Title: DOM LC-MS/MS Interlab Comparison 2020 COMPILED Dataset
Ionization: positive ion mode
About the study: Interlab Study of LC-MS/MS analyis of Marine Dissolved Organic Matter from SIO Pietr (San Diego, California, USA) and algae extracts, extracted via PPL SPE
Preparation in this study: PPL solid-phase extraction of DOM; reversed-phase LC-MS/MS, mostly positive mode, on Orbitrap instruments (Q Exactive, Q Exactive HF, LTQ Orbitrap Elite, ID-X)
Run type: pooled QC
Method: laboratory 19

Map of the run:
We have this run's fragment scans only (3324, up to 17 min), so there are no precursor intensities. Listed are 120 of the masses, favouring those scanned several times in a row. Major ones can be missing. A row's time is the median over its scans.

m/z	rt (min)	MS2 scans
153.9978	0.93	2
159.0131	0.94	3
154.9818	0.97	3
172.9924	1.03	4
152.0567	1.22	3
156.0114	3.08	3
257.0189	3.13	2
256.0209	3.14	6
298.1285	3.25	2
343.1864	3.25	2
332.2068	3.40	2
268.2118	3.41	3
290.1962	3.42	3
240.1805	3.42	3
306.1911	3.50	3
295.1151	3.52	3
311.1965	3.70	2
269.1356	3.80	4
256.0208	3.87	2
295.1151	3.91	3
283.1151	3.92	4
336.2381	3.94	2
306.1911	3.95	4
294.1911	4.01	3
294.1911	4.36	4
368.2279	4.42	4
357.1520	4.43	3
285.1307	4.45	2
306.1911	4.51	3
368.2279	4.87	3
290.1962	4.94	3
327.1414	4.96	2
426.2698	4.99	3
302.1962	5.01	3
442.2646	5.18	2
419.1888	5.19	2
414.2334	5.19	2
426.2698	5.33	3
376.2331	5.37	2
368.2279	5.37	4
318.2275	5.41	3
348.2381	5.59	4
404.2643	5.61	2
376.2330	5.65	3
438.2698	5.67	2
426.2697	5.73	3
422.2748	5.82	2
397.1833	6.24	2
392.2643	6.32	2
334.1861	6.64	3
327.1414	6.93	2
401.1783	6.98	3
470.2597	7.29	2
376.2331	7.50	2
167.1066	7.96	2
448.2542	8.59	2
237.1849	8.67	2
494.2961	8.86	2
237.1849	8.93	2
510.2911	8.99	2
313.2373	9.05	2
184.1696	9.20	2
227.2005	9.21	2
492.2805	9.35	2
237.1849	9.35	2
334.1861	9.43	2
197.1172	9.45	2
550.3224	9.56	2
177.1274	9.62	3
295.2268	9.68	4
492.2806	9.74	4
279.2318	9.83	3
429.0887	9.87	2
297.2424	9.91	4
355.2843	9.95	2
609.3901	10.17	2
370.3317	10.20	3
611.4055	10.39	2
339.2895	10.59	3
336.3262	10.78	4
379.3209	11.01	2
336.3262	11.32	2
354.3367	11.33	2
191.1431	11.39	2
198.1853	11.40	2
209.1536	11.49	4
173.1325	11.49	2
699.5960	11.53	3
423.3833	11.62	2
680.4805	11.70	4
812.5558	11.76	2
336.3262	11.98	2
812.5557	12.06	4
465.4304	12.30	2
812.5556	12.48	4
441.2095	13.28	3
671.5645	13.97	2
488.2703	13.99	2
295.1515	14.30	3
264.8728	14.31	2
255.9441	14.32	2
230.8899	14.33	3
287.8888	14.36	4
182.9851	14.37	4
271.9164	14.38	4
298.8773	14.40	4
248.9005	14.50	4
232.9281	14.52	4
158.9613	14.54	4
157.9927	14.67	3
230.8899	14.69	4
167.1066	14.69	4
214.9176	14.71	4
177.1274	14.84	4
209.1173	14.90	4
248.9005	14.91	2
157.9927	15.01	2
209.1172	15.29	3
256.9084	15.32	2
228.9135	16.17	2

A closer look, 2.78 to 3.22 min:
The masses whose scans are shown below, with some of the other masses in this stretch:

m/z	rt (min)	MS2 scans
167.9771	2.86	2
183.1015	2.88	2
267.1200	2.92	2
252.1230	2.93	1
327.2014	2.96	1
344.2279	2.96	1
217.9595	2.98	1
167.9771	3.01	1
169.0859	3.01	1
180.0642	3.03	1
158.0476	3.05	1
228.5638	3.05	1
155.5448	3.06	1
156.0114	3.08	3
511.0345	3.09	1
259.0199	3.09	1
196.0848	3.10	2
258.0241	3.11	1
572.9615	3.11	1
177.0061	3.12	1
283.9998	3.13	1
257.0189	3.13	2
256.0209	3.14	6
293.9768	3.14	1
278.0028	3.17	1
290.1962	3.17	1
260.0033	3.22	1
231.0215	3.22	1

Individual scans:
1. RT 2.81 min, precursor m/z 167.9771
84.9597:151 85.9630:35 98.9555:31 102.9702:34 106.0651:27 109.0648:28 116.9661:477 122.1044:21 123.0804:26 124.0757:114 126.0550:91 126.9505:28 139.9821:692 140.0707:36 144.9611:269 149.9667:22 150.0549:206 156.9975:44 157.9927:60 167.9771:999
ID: Neutral losses: CO to 139.9821.

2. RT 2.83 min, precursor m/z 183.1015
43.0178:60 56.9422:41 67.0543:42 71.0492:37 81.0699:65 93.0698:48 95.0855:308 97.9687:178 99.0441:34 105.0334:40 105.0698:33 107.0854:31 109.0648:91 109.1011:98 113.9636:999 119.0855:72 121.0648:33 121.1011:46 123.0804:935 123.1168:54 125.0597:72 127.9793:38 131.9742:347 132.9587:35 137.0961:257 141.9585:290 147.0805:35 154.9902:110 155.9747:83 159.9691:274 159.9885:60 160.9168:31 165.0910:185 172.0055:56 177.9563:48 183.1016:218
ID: The ion is C10H15O3+. A better scan would help confirm this. Much of the strong signal is not assigned to this ion.

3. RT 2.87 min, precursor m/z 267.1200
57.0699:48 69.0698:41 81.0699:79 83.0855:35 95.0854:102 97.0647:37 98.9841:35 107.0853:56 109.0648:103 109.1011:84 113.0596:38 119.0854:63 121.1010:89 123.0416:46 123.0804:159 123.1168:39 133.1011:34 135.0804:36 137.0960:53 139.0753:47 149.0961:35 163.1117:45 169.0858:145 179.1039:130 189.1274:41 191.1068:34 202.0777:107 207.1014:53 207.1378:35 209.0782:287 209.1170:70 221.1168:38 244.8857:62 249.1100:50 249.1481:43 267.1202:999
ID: C12H20NaO5+; most likely C12H20O5 as [M+Na]+. No structure assigned. A better scan would help confirm this.
Peak formulas, by exact mass:
m/z 57.0699 C4H9+
m/z 69.0698 C5H9+
m/z 81.0699 C6H9+
m/z 83.0855 C6H11+
m/z 95.0854 C7H11+
m/z 97.0647 C6H9O+
m/z 107.0853 C8H11+
m/z 109.0648 C7H9O+
m/z 109.1011 C8H13+
m/z 113.0596 C6H9O2+
m/z 119.0854 C9H11+
m/z 133.1011 C10H13+
m/z 135.0804 C9H11O+
m/z 139.0753 C8H11O2+
m/z 149.0961 C10H13O+
m/z 163.1117 C11H15O+
m/z 169.0858 C9H13O3+ (C3H7NaO2 lost)
m/z 179.1039 C9H16NaO2+ (C3H4O3 lost)
m/z 191.1068 C12H15O2+
m/z 207.1014 C12H15O3+
m/z 209.0782 C9H14NaO4+ (C3H6O lost)
m/z 209.1170 C12H17O3+
m/z 249.1100 C12H18NaO4+ (H2O lost)
m/z 267.1202 C12H20NaO5+ (precursor)

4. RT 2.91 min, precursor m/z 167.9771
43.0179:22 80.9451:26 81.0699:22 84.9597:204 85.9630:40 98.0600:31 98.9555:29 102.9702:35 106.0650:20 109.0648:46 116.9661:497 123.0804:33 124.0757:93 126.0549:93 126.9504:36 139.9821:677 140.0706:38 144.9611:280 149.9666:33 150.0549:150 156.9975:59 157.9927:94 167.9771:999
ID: Neutral losses: CO to 139.9821.

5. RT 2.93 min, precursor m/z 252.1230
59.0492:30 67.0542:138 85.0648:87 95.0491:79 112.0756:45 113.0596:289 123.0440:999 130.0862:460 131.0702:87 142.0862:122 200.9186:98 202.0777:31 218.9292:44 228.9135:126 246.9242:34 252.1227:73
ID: C13H18NO4+; most likely C13H17NO4 as [M+H]+. No structure assigned.
Peak formulas, by exact mass:
m/z 67.0542 C5H7+
m/z 85.0648 C5H9O+
m/z 95.0491 C6H7O+
m/z 112.0756 C6H10NO+
m/z 113.0596 C6H9O2+
m/z 130.0862 C6H12NO2+
m/z 131.0702 C6H11O3+
m/z 142.0862 C7H12NO2+
m/z 252.1227 C13H18NO4+ (precursor)

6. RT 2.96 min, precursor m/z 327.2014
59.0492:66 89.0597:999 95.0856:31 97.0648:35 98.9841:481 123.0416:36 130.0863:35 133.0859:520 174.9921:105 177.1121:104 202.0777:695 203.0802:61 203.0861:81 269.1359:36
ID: [M+H]+ of C14H30O8, probably heptaethylene glycol, OCCOCCOCCOCCOCCOCCOCCO. Class: Organooxygen compounds.
Peak formulas, by exact mass:
m/z 59.0492 C3H7O+
m/z 89.0597 C4H9O2+
m/z 133.0859 C6H13O3+
m/z 177.1121 C8H17O4+
Structure candidates for C14H30O8 [M+H]+, most likely first:
heptaethylene glycol, OCCOCCOCCOCCOCCOCCOCCO (90%)
other (10%)

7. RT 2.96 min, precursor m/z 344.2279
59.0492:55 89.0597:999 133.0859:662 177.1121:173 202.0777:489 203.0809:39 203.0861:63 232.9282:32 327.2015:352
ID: Comes out with scan 6, and the two masses fit one molecule, C14H30O8, as [M+H]+ there and [M+NH4]+ here. heptaethylene glycol, OCCOCCOCCOCCOCCOCCOCCO; C14H30O8, [M+NH4]+. No standard was run.
Peak formulas, by exact mass:
m/z 59.0492 C3H7O+
m/z 89.0597 C4H9O2+
m/z 133.0859 C6H13O3+
m/z 177.1121 C8H17O4+
m/z 327.2015 C14H31O8+ (NH3 lost)
Structure candidates for C14H30O8 [M+NH4]+, most likely first:
heptaethylene glycol, OCCOCCOCCOCCOCCOCCOCCO (93%)
other (7%)

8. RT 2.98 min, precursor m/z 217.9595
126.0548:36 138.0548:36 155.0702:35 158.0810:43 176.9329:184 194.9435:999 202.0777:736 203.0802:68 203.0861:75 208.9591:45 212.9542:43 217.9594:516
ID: Reads as salt cluster ion (C4H7NO3NaK2+).

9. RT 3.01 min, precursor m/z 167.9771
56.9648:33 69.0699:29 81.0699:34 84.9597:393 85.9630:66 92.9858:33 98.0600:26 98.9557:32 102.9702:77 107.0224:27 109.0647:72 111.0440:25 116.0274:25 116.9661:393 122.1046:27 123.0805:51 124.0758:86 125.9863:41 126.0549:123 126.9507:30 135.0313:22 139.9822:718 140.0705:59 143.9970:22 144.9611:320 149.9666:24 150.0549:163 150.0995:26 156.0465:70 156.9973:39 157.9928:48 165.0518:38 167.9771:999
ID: Neutral losses: CO to 139.9822.

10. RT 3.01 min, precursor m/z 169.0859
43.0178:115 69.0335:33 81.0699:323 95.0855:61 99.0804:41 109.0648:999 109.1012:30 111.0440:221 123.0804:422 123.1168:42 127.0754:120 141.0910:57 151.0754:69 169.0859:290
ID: The ion is C9H13O3+.
Peak formulas, by exact mass:
m/z 43.0178 C2H3O+
m/z 81.0699 C6H9+ (C3H4O3 lost)
m/z 95.0855 C7H11+ (C2H2O3 lost)
m/z 99.0804 C6H11O+ (C3H2O2 lost)
m/z 109.0648 C7H9O+ (C2H4O2 lost)
m/z 111.0440 C6H7O2+ (C3H6O lost)
m/z 127.0754 C7H11O2+ (C2H2O lost)
m/z 141.0910 C8H13O2+ (CO lost)
m/z 151.0754 C9H11O2+ (H2O lost)
m/z 169.0859 C9H13O3+ (precursor)

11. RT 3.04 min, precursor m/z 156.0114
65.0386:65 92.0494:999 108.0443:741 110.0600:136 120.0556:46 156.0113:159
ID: The ion is C6H6NO2S+. Class: Benzene and substituted derivatives.
Peak formulas, by exact mass:
m/z 65.0386 C5H5+ (CHNO2S lost)
m/z 92.0494 C6H6N+ (O2S lost)
m/z 108.0443 C6H6NO+ (OS lost)
m/z 156.0113 C6H6NO2S+ (precursor)

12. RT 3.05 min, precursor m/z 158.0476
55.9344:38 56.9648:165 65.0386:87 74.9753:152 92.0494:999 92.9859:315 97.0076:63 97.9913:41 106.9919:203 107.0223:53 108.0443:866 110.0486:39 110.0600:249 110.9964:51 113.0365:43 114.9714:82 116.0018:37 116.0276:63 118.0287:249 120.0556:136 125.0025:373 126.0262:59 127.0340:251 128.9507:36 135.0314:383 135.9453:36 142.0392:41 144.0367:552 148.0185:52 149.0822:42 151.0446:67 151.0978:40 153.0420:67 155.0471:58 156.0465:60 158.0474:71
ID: Low-mass fragments fit 92.0494 C6H6N+, 65.0386 C5H5+.

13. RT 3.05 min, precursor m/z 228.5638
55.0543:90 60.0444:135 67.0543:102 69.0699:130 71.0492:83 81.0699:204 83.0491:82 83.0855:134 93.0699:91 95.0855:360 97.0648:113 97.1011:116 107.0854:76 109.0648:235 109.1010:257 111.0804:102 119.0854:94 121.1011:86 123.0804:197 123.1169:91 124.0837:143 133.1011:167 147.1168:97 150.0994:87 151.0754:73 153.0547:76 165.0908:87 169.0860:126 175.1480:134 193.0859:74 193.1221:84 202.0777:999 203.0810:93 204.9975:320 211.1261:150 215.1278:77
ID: Not annotated.

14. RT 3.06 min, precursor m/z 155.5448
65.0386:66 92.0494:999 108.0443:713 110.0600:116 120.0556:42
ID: Unassigned.

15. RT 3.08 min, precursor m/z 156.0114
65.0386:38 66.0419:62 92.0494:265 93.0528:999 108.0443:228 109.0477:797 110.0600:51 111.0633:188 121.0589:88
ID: The ion is C6H6NO2S+. A better scan would help confirm this. Much of the strong signal is not assigned to this ion.

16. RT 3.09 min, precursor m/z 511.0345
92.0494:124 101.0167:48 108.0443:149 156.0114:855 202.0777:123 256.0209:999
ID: The ion at 256.0209 would be the monomer if this is a proton-bound dimer. Low-mass fragments fit 108.0443 C6H6NO+, 92.0494 C6H6N+.

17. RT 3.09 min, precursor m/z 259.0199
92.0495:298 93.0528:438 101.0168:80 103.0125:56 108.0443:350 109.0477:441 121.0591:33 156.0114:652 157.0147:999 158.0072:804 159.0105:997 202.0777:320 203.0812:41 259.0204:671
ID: Unknown.

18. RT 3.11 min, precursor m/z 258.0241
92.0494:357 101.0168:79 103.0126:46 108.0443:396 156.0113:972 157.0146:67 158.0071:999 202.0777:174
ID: Unassigned.

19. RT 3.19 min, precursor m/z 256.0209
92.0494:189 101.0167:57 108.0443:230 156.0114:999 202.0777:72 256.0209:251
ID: Level 2: Sulfathiazole | C9H9N3O2S2 | [M+H]+ | Nc1ccc(S(=O)(=O)Nc2nccs2)cc1.
Peak formulas, by exact mass:
m/z 92.0494 C6H6N+
m/z 101.0167 C3H5N2S+
m/z 108.0443 C6H6NO+
m/z 156.0114 C6H6NO2S+
m/z 256.0209 C9H10N3O2S2+ (precursor)

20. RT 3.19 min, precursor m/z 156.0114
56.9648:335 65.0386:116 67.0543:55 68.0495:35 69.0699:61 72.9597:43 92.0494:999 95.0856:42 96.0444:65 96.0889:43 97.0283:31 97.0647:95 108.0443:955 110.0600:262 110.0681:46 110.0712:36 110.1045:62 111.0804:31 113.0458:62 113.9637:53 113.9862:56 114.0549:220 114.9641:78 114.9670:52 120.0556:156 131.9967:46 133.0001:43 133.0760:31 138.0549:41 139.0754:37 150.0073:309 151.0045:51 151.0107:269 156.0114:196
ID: C6H6NO2S+; most likely C6H5NO2S as [M+H]+. No structure assigned.
Peak formulas, by exact mass:
m/z 65.0386 C5H5+ (CHNO2S lost)
m/z 92.0494 C6H6N+ (O2S lost)
m/z 96.0444 C5H6NO+ (COS lost)
m/z 108.0443 C6H6NO+ (OS lost)
m/z 113.9637 C3NO2S+ (C3H6 lost)
m/z 156.0114 C6H6NO2S+ (precursor)

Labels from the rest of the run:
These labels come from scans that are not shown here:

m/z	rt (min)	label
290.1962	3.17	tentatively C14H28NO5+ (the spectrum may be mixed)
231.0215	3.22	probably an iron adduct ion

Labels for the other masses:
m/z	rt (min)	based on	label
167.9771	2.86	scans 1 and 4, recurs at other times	unassigned (perhaps background, or a peak's tail)
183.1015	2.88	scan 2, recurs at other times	probably C10H15O3+ (the spectrum may be mixed) (perhaps background, or a peak's tail)
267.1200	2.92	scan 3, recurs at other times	probably C12H20O5 [M+Na]+ (perhaps background, or a peak's tail)
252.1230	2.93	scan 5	probably C13H17NO4 [M+H]+
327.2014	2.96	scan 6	likely heptaethylene glycol, C14H30O8 [M+H]+, usually a lab contaminant
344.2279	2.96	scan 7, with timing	probably [M+NH4]+ of the molecule that gives 327.2014 (likely heptaethylene glycol), usually a lab contaminant
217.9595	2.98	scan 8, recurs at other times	probably a salt cluster ion (perhaps background, or a peak's tail)
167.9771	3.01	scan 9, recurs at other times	unassigned (perhaps background, or a peak's tail)
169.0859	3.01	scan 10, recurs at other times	C9H13O3+ (perhaps background, or a peak's tail)
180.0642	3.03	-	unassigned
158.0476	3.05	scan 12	unassigned
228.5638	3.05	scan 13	unassigned
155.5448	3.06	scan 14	unassigned
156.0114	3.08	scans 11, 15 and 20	probably C6H5NO2S [M+H]+
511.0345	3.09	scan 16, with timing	probably [2M+H]+ of the molecule that gives 256.0209 (putatively Sulfathiazole), often an added standard
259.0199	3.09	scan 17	unassigned
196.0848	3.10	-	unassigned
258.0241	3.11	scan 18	unassigned
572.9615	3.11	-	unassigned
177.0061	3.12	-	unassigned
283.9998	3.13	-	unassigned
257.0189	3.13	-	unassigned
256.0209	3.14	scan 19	putatively Sulfathiazole, C9H9N3O2S2 [M+H]+, often an added standard
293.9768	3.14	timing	probably [M+K]+ of the molecule that gives 256.0209 (putatively Sulfathiazole), often an added standard
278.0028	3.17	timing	probably [M+Na]+ of the molecule that gives 256.0209 (putatively Sulfathiazole), often an added standard
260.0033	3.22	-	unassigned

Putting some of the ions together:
- At 2.96 min, 2 masses probably come from one molecule, likely heptaethylene glycol (C14H30O8), usually a lab contaminant: 327.2014 [M+H]+ and 344.2279 [M+NH4]+.
- At 3.14 min, 4 masses probably come from one molecule, putatively Sulfathiazole (C9H9N3O2S2), often an added standard: 256.0209 [M+H]+, 278.0028 [M+Na]+, 293.9768 [M+K]+ and 511.0345 [2M+H]+.